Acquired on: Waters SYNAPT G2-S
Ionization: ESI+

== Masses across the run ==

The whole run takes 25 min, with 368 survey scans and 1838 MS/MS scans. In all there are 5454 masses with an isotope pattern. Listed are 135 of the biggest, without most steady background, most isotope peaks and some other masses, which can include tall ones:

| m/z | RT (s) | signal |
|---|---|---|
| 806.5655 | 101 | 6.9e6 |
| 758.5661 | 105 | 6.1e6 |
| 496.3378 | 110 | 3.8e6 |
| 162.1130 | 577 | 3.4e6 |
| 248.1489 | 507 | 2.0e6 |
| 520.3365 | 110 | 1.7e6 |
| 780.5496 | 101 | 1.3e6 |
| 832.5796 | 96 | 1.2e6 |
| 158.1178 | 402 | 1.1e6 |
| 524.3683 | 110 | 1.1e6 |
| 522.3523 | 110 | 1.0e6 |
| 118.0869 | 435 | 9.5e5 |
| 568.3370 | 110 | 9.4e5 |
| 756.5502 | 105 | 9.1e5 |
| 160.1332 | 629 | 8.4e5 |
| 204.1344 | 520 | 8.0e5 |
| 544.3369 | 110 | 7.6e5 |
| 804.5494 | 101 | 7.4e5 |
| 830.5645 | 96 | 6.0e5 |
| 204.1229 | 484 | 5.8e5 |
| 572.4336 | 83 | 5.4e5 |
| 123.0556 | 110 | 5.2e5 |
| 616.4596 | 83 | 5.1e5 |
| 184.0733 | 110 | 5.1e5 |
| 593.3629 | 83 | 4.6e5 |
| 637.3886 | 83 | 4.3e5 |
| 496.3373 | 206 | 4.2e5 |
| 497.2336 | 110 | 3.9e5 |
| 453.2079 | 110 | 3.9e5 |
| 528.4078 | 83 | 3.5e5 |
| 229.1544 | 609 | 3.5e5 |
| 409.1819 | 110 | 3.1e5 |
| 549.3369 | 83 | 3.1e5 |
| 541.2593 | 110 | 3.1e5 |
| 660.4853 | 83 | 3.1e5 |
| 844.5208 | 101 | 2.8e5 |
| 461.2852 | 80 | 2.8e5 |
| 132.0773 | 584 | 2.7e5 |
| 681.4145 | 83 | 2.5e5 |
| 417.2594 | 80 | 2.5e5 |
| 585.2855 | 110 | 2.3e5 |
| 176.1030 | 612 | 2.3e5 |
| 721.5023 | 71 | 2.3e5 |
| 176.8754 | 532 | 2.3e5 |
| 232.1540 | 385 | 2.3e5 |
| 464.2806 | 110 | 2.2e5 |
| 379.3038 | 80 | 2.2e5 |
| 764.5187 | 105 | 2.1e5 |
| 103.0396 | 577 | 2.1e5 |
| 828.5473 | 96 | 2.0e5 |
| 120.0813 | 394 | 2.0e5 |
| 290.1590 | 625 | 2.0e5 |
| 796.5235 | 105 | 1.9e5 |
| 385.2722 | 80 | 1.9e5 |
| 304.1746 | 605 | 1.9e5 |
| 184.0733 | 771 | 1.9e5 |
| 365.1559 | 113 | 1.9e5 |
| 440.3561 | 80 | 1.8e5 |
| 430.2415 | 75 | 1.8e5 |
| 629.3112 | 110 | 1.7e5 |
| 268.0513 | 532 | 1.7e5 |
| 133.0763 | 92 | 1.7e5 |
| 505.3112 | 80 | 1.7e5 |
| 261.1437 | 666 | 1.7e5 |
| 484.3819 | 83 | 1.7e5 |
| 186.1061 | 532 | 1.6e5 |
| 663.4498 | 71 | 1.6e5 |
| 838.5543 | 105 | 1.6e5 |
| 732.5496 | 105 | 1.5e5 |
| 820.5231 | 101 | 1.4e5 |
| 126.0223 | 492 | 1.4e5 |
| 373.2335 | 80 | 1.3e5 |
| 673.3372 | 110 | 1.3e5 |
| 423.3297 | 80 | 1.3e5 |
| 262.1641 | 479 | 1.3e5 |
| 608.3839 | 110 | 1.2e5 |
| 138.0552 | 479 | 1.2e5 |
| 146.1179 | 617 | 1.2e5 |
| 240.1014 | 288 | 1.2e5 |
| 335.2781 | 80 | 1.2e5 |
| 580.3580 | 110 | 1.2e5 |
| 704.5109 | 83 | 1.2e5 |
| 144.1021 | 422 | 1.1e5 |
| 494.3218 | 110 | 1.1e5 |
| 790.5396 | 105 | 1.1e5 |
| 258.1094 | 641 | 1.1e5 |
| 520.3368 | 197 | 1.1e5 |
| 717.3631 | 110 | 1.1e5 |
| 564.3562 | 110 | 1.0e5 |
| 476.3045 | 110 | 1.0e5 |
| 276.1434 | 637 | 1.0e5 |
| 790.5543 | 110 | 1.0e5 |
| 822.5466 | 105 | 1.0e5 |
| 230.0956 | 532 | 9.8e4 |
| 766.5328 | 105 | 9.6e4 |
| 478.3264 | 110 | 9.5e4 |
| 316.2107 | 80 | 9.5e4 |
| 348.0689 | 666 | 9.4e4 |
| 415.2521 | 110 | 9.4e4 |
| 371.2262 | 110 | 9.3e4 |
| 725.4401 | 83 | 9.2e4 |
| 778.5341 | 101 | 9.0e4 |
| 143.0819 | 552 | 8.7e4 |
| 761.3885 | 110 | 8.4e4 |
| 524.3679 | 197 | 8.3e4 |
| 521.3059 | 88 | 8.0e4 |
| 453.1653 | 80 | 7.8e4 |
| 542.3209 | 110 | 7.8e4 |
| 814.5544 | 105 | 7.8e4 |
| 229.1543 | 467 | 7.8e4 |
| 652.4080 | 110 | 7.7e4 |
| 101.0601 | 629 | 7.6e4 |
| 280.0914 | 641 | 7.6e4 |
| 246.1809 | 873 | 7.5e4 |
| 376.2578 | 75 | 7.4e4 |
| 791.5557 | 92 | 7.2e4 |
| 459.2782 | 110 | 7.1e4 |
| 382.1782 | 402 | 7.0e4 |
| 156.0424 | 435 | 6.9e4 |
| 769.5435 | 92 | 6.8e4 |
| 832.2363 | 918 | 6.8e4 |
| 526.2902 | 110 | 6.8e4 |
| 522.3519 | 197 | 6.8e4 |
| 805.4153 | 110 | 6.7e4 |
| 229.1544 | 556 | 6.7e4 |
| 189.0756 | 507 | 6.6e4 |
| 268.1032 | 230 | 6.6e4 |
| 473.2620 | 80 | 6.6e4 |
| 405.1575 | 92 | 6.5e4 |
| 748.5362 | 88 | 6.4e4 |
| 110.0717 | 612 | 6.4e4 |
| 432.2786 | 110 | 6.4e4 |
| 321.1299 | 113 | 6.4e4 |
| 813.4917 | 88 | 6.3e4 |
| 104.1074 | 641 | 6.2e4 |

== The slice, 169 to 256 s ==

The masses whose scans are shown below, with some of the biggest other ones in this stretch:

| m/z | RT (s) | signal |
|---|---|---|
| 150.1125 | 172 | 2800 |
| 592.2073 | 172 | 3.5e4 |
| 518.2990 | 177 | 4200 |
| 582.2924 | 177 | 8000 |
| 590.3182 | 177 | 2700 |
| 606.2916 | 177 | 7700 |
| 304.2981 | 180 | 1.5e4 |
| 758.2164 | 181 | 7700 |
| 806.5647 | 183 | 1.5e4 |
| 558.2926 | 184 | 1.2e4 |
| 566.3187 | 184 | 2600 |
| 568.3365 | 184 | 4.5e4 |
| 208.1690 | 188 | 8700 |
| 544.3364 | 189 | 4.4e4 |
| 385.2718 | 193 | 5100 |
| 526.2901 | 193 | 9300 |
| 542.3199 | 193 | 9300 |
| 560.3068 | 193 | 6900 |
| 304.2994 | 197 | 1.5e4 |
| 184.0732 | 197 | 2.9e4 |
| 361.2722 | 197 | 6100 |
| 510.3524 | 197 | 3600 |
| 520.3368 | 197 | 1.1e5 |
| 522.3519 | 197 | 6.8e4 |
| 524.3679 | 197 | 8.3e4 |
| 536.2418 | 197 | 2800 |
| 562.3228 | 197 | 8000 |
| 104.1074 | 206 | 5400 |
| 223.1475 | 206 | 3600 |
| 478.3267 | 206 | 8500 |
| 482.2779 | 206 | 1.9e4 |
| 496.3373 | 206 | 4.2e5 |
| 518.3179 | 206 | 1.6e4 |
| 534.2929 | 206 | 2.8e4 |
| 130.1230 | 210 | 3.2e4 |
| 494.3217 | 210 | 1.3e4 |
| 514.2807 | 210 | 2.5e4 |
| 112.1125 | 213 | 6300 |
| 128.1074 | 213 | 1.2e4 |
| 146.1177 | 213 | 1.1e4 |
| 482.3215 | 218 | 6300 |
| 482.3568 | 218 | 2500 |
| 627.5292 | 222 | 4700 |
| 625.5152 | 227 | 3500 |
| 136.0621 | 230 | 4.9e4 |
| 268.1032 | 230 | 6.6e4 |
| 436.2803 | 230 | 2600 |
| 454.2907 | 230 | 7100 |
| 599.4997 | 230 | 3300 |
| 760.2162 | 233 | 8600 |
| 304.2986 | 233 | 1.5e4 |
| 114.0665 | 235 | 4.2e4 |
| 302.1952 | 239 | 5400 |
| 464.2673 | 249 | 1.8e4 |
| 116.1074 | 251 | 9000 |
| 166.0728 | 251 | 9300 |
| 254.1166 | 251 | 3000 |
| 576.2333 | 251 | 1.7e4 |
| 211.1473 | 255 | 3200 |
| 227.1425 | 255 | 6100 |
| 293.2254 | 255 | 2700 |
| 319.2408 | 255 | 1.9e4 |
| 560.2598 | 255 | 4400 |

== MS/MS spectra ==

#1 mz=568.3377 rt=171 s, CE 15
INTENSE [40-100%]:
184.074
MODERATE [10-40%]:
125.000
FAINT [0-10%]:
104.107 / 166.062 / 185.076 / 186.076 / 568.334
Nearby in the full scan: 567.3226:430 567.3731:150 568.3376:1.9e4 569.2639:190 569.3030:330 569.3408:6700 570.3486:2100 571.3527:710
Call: Tentatively the lipid LPC 22:6 (C30H50NO7P, [M+H]+).
Assigned peaks: 125.000 C2H6O4P+; 184.074 C5H15NO4P+; 568.334 C30H51NO7P+ precursor

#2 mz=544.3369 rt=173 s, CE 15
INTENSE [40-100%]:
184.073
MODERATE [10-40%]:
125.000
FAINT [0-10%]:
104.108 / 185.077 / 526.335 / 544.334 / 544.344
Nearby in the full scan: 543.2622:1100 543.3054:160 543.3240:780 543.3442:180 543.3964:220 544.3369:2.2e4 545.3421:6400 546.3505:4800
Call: C28H51NO7P+; most likely C28H50NO7P as [M+H]+. No structure assigned. Class: Glycerophospholipids.
Assigned peaks: 125.000 C2H6O4P+; 184.073 C5H15NO4P+; 544.344 C28H51NO7P+ precursor

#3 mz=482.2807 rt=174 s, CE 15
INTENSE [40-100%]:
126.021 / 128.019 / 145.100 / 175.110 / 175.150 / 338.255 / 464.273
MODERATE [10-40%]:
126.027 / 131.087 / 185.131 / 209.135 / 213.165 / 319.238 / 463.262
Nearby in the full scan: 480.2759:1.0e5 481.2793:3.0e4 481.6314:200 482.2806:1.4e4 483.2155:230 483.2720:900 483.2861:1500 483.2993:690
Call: Mass differences fit H2O to 464.273. By mass alone: 131.087 C10H11+.

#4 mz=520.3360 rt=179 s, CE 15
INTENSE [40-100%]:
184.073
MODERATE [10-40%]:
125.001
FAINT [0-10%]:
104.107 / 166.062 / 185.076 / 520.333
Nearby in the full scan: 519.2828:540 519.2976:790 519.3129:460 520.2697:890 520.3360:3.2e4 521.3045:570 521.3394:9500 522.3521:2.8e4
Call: Level 3: LPC 18:2 | C26H50NO7P | [M+H]+. The chain is known only by its carbons and double bonds.
Assigned peaks: 125.001 C2H6O4P+; 184.073 C5H15NO4P+

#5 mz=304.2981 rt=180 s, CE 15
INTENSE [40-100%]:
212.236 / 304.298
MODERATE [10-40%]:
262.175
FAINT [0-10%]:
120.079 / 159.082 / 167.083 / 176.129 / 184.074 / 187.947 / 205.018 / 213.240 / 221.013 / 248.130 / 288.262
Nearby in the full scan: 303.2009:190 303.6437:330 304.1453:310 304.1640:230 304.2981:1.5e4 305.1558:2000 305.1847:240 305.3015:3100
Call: Tentatively Benzododecinium, CCCCCCCCCCCC[N+](C)(C)Cc1ccccc1 or a related isomer (C21H38N, [M]+). Class: Benzene and substituted derivatives.
Assigned peaks: 212.236 C14H30N+; 304.298 C21H38N+ precursor

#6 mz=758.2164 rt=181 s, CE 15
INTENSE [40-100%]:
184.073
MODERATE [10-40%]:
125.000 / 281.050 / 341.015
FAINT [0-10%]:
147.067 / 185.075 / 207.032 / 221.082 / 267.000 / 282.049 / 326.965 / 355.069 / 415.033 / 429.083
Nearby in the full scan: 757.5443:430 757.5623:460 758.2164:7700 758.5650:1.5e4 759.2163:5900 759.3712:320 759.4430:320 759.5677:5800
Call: Reads as siloxane background ion. This scan alone may not settle the call. The spectrum may be mixed.

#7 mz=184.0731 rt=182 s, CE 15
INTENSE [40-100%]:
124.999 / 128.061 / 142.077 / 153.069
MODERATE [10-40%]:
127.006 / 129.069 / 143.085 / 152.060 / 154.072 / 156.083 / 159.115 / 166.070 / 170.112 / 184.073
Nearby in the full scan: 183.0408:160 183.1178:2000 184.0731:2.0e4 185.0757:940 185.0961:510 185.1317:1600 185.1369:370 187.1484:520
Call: Appears at about the same time as scan 4, whose fragments include this mass, so it may be a piece broken off in the ion source. From this scan alone: Tentative composition C5H15NO4P+. This scan alone may not settle the call. Some main peaks are unassigned, so the spectrum may be mixed.

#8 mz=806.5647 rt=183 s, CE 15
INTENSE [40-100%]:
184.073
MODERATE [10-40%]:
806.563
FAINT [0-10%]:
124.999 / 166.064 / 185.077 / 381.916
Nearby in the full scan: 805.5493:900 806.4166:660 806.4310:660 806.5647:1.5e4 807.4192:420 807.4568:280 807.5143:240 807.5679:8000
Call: Fragments are those of a phosphatidylcholine. Mass fits PC 38:6, C46H80NO8P, as [M+H]+.
Assigned peaks: 124.999 C2H6O4P+; 184.073 C5H15NO4P+; 806.563 C46H81NO8P+ precursor

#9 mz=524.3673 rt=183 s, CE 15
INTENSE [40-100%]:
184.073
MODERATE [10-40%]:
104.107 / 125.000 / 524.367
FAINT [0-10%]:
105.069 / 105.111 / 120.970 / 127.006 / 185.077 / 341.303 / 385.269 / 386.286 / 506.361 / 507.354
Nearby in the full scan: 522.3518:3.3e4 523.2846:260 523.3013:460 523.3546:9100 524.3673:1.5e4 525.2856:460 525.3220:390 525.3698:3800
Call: Fragments are those of a lysophosphatidylcholine. Mass fits LPC 18:0, C26H54NO7P, as [M+H]+. Branching and the place of the chain on the backbone are not determined.
Assigned peaks: 104.107 C5H14NO+; 125.000 C2H6O4P+; 184.073 C5H15NO4P+; 341.303 C21H41O3+; 506.361 C26H53NO6P+; 524.367 C26H55NO7P+ precursor

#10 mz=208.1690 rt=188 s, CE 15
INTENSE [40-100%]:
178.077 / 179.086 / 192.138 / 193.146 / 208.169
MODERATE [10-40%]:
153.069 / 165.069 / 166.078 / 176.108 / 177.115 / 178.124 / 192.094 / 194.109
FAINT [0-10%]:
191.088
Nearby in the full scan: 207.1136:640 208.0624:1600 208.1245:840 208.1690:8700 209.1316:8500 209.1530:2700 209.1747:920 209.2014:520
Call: C13H22NO+; most likely C13H21NO as [M+H]+. No structure assigned. Some main peaks are unassigned, so the spectrum may be mixed.

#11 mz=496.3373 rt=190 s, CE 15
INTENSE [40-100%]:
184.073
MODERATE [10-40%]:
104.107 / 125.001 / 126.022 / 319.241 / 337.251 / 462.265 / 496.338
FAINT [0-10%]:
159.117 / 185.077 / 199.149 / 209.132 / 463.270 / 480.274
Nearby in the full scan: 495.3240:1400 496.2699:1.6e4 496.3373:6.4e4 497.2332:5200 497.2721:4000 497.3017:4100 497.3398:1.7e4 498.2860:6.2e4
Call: LPC 16:0, C24H50NO7P, [M+H]+; lysophosphatidylcholine by its class-specific fragments.
Assigned peaks: 104.107 C5H14NO+; 125.001 C2H6O4P+; 159.117 C12H15+; 184.073 C5H15NO4P+; 199.149 C15H19+; 319.241 C17H36O3P+; 337.251 C17H38O4P+; 496.338 C24H51NO7P+ precursor

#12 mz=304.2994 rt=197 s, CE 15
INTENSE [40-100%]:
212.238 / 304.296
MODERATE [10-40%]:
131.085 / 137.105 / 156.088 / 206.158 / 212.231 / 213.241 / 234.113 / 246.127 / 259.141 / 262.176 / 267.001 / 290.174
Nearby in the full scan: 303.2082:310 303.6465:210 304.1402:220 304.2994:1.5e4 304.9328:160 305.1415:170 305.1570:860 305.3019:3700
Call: Tentatively Benzododecinium, CCCCCCCCCCCC[N+](C)(C)Cc1ccccc1 or a related isomer (C21H38N, [M]+). Some main peaks are unassigned, so the spectrum may be mixed.

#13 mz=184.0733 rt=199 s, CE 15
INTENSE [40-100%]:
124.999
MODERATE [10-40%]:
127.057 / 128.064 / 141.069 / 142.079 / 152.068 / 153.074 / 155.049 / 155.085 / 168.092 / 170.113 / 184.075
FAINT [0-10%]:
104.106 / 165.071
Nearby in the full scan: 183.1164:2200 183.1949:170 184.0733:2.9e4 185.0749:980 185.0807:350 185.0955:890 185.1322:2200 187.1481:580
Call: This mass peaks at the same time as that of scan 4, which has this ion among its fragments, so it may be a piece broken off in the ion source. Without that clue: Tentative composition C5H15NO4P+. May be an in-source fragment. Some main peaks are unassigned, so the spectrum may be mixed.

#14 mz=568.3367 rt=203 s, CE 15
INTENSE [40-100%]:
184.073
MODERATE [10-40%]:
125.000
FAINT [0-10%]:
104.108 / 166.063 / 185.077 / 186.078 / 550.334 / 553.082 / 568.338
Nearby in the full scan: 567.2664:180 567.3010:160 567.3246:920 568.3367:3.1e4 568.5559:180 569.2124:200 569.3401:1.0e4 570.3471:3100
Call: Level 3: LPC 22:6 | C30H50NO7P | [M+H]+. The chain is known only by its carbons and double bonds.
Assigned peaks: 125.000 C2H6O4P+; 184.073 C5H15NO4P+; 568.338 C30H51NO7P+ precursor

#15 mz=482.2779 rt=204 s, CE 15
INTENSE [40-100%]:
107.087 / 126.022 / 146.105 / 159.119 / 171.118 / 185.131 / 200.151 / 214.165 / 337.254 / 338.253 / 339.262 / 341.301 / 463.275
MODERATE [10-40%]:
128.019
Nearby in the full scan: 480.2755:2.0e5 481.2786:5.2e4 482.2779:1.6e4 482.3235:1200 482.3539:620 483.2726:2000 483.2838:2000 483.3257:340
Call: By mass alone: 171.118 C13H15+.

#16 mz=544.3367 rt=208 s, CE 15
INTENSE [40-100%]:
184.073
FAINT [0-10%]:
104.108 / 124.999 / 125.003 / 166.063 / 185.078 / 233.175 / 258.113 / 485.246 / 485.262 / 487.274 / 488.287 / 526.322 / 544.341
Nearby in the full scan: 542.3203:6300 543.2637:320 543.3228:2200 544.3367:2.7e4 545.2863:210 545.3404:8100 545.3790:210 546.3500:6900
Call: [M+H]+ of LPC 20:4, C28H50NO7P.
Assigned peaks: 104.108 C5H14NO+; 184.073 C5H15NO4P+; 544.341 C28H51NO7P+ precursor

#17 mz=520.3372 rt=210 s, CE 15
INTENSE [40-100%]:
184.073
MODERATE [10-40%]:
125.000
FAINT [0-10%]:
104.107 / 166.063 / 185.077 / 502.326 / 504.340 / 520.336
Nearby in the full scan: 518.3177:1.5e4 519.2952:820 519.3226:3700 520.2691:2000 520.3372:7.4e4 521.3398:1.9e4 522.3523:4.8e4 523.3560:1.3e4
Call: [M+H]+ of LPC 18:2, C26H50NO7P (rule-based lipid annotation). The chain is known only by its carbons and double bonds.
Assigned peaks: 104.107 C5H14NO+; 125.000 C2H6O4P+; 184.073 C5H15NO4P+; 520.336 C26H51NO7P+ precursor

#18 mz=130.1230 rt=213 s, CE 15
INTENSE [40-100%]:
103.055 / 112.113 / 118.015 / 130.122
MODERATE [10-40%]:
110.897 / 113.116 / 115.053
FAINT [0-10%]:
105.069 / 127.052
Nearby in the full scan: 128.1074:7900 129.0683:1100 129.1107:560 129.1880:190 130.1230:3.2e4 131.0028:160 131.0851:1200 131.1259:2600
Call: Ion formula C7H16NO+; adduct and structure open. This scan alone may not settle the call.

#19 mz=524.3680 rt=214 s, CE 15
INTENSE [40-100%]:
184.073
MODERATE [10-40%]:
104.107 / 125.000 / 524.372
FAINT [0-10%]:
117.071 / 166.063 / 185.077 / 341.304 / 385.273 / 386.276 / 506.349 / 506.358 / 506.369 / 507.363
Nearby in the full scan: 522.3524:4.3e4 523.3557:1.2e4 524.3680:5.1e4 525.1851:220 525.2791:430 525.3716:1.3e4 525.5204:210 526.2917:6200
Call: lysophosphatidylcholine; LPC 18:0; C26H54NO7P; [M+H]+. Branching and the place of the chain on the backbone are not determined.
Assigned peaks: 104.107 C5H14NO+; 125.000 C2H6O4P+; 166.063 C5H13NO3P+; 184.073 C5H15NO4P+; 385.273 C18H42O6P+; 506.358 C26H53NO6P+; 524.372 C26H55NO7P+ precursor

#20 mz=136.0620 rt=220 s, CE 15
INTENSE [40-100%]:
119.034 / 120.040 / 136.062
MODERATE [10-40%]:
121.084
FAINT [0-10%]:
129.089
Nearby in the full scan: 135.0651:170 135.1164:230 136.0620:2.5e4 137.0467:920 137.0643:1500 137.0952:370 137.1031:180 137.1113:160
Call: Ion formula C5H6N5+; adduct and structure open. May be an in-source fragment.
Assigned peaks: 119.034 C5H3N4+; 136.062 C5H6N5+ precursor

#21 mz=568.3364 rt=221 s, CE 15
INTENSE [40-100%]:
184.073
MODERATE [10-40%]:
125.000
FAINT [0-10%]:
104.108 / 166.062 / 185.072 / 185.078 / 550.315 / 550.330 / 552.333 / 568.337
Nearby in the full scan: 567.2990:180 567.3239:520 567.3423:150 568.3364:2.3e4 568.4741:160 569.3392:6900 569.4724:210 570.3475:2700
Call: Fragments are those of a lysophosphatidylcholine. Mass fits LPC 22:6, C30H50NO7P, as [M+H]+.
Assigned peaks: 125.000 C2H6O4P+; 184.073 C5H15NO4P+; 568.337 C30H51NO7P+ precursor

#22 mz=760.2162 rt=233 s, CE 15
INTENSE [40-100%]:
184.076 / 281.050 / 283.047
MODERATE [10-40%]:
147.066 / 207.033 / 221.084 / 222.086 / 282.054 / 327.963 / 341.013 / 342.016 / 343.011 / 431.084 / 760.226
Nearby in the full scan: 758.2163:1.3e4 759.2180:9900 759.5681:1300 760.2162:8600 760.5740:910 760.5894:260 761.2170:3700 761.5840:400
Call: Reads as siloxane background ion.

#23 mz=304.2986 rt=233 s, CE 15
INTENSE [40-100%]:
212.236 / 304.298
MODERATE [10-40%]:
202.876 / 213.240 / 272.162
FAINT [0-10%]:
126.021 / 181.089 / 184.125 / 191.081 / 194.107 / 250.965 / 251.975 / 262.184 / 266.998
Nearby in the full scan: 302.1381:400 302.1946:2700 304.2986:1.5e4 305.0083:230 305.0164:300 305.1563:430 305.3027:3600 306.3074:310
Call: Tentatively Benzododecinium, CCCCCCCCCCCC[N+](C)(C)Cc1ccccc1 or a related isomer (C21H38N, [M]+). Class: Benzene and substituted derivatives.
Assigned peaks: 212.236 C14H30N+; 304.298 C21H38N+ precursor

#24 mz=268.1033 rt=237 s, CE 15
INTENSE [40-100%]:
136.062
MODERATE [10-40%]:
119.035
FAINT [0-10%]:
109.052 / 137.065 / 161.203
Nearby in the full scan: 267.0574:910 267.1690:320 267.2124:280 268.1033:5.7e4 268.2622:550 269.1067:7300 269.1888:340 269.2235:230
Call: Tentatively Adenosine, Nc1ncnc2c1ncn2C1OC(CO)C(O)C1O (C10H13N5O4, [M+H]+).
Assigned peaks: 119.035 C5H3N4+; 136.062 C5H6N5+
Candidates for C10H13N5O4 [M+H]+, with the chance of each: Adenosine, Nc1ncnc2c1ncn2C1OC(CO)C(O)C1O, p=56%; none of these, p=44%

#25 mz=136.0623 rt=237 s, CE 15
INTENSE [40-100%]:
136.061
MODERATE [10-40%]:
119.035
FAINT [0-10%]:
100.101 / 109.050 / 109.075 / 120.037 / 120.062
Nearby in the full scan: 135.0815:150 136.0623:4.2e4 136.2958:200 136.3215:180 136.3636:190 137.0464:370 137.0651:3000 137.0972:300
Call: Appears at about the same time as scan 24, whose fragments include this mass, so it may be a piece broken off in the ion source. Without that clue: Ion formula C5H6N5+; adduct and structure open. This scan alone may not settle the call.

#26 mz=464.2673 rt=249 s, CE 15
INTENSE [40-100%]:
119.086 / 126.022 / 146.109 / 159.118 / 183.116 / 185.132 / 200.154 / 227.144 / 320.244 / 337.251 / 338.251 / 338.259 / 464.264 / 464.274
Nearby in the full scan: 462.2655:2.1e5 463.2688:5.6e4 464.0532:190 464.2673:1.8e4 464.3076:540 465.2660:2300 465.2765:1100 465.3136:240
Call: By mass alone: 159.118 C12H15+, 119.086 C9H11+.

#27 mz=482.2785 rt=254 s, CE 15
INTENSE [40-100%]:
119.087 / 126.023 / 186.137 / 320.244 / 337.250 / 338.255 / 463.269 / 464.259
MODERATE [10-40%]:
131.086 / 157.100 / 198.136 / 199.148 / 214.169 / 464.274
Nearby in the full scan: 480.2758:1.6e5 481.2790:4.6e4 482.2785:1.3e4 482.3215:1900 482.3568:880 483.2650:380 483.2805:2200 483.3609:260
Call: By mass alone: 131.086 C10H11+, 119.087 C9H11+.

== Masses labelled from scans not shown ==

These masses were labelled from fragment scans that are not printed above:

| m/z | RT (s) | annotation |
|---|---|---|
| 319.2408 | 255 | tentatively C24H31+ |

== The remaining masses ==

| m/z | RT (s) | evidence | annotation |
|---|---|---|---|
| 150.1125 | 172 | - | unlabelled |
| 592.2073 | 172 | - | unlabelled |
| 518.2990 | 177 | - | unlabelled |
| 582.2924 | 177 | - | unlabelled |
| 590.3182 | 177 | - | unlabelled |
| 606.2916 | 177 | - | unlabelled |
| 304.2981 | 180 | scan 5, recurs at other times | tentatively Benzododecinium or an isomer, C21H38N [M]+, usually a lab contaminant (perhaps background, or a peak's tail) |
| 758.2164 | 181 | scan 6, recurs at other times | probably a siloxane background ion (perhaps background, or a peak's tail) |
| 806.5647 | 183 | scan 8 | PC 38:6, C46H80NO8P [M+H]+ |
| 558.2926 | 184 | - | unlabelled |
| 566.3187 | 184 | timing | probably [M+Na]+ of the molecule that gives 544.3364 (LPC 20:4) |
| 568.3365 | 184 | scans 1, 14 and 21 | LPC 22:6, C30H50NO7P [M+H]+ |
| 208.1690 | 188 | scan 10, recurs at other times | probably C13H21NO [M+H]+ (the spectrum may be mixed) (perhaps background, or a peak's tail) |
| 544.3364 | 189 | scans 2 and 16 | LPC 20:4, C28H50NO7P [M+H]+ |
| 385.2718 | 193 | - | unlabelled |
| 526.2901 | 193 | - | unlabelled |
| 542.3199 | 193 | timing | probably [M+Na]+ of the molecule that gives 520.3368 (LPC 18:2) |
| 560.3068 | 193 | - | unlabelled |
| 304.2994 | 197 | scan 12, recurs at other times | tentatively Benzododecinium or an isomer, C21H38N [M]+ (the spectrum may be mixed), usually a lab contaminant (perhaps background, or a peak's tail) |
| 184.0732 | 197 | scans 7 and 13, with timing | C5H15NO4P+, probably an in-source fragment of the molecule that gives 520.3368 (LPC 18:2) |
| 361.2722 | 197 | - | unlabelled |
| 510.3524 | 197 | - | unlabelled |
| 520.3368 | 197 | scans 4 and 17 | LPC 18:2, C26H50NO7P [M+H]+ |
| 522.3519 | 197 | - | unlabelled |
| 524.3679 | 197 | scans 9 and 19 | LPC 18:0, C26H54NO7P [M+H]+ |
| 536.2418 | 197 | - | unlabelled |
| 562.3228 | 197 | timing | probably [M+K]+ of the molecule that gives 524.3679 (LPC 18:0) |
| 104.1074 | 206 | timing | probably an in-source fragment of the molecule that gives 496.3373 (LPC 16:0) |
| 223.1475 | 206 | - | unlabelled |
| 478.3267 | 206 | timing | probably [M+H-H2O]+ of the molecule that gives 496.3373 (LPC 16:0) |
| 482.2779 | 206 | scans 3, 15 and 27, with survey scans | probably an isotope peak of 480.2755 |
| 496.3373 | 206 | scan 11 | LPC 16:0, C24H50NO7P [M+H]+ |
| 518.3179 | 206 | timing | probably [M+Na]+ of the molecule that gives 496.3373 (LPC 16:0) |
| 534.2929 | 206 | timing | probably [M+K]+ of the molecule that gives 496.3373 (LPC 16:0) |
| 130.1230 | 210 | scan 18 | probably C7H16NO+ |
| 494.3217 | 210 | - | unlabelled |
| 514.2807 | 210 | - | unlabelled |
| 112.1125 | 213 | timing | probably an in-source fragment of the molecule that gives 130.1230 (C7H16NO+) |
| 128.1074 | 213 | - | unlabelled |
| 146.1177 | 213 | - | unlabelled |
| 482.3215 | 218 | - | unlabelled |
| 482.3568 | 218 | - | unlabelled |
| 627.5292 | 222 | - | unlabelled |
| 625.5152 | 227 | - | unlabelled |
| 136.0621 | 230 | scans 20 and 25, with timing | C5H6N5+, probably an in-source fragment of the molecule that gives 268.1032 (tentatively Adenosine) |
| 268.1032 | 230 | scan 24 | tentatively Adenosine, C10H13N5O4 [M+H]+ |
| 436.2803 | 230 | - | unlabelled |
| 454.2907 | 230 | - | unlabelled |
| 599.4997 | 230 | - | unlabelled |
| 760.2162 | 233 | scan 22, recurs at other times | probably a siloxane background ion (perhaps background, or a peak's tail) |
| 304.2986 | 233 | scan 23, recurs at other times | tentatively Benzododecinium or an isomer, C21H38N [M]+, usually a lab contaminant (perhaps background, or a peak's tail) |
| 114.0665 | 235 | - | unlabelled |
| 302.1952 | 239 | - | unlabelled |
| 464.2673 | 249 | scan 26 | unlabelled |
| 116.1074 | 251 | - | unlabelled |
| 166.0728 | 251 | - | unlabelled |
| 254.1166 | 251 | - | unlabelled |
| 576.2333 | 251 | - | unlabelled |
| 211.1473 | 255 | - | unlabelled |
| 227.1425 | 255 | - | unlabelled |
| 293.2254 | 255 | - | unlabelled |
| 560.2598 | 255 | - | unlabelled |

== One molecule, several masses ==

- At 189 s, 2 masses probably come from one molecule, LPC 20:4 (C28H50NO7P): 544.3364 [M+H]+ and 566.3187 [M+Na]+.
- At 197 s, 3 masses probably come from one molecule, LPC 18:2 (C26H50NO7P): 520.3368 [M+H]+, 542.3199 [M+Na]+ and 184.0732 fragment.
- At 197 s, 2 masses probably come from one molecule, LPC 18:0 (C26H54NO7P): 524.3679 [M+H]+ and 562.3228 [M+K]+.
- At 206 s, 5 masses probably come from one molecule, LPC 16:0 (C24H50NO7P): 496.3373 [M+H]+, 518.3179 [M+Na]+, 534.2929 [M+K]+, 478.3267 [M+H-H2O]+ and 104.1074 fragment.
- At 230 s, 2 masses probably come from one molecule, tentatively Adenosine (C10H13N5O4): 268.1032 [M+H]+ and 136.0621 fragment.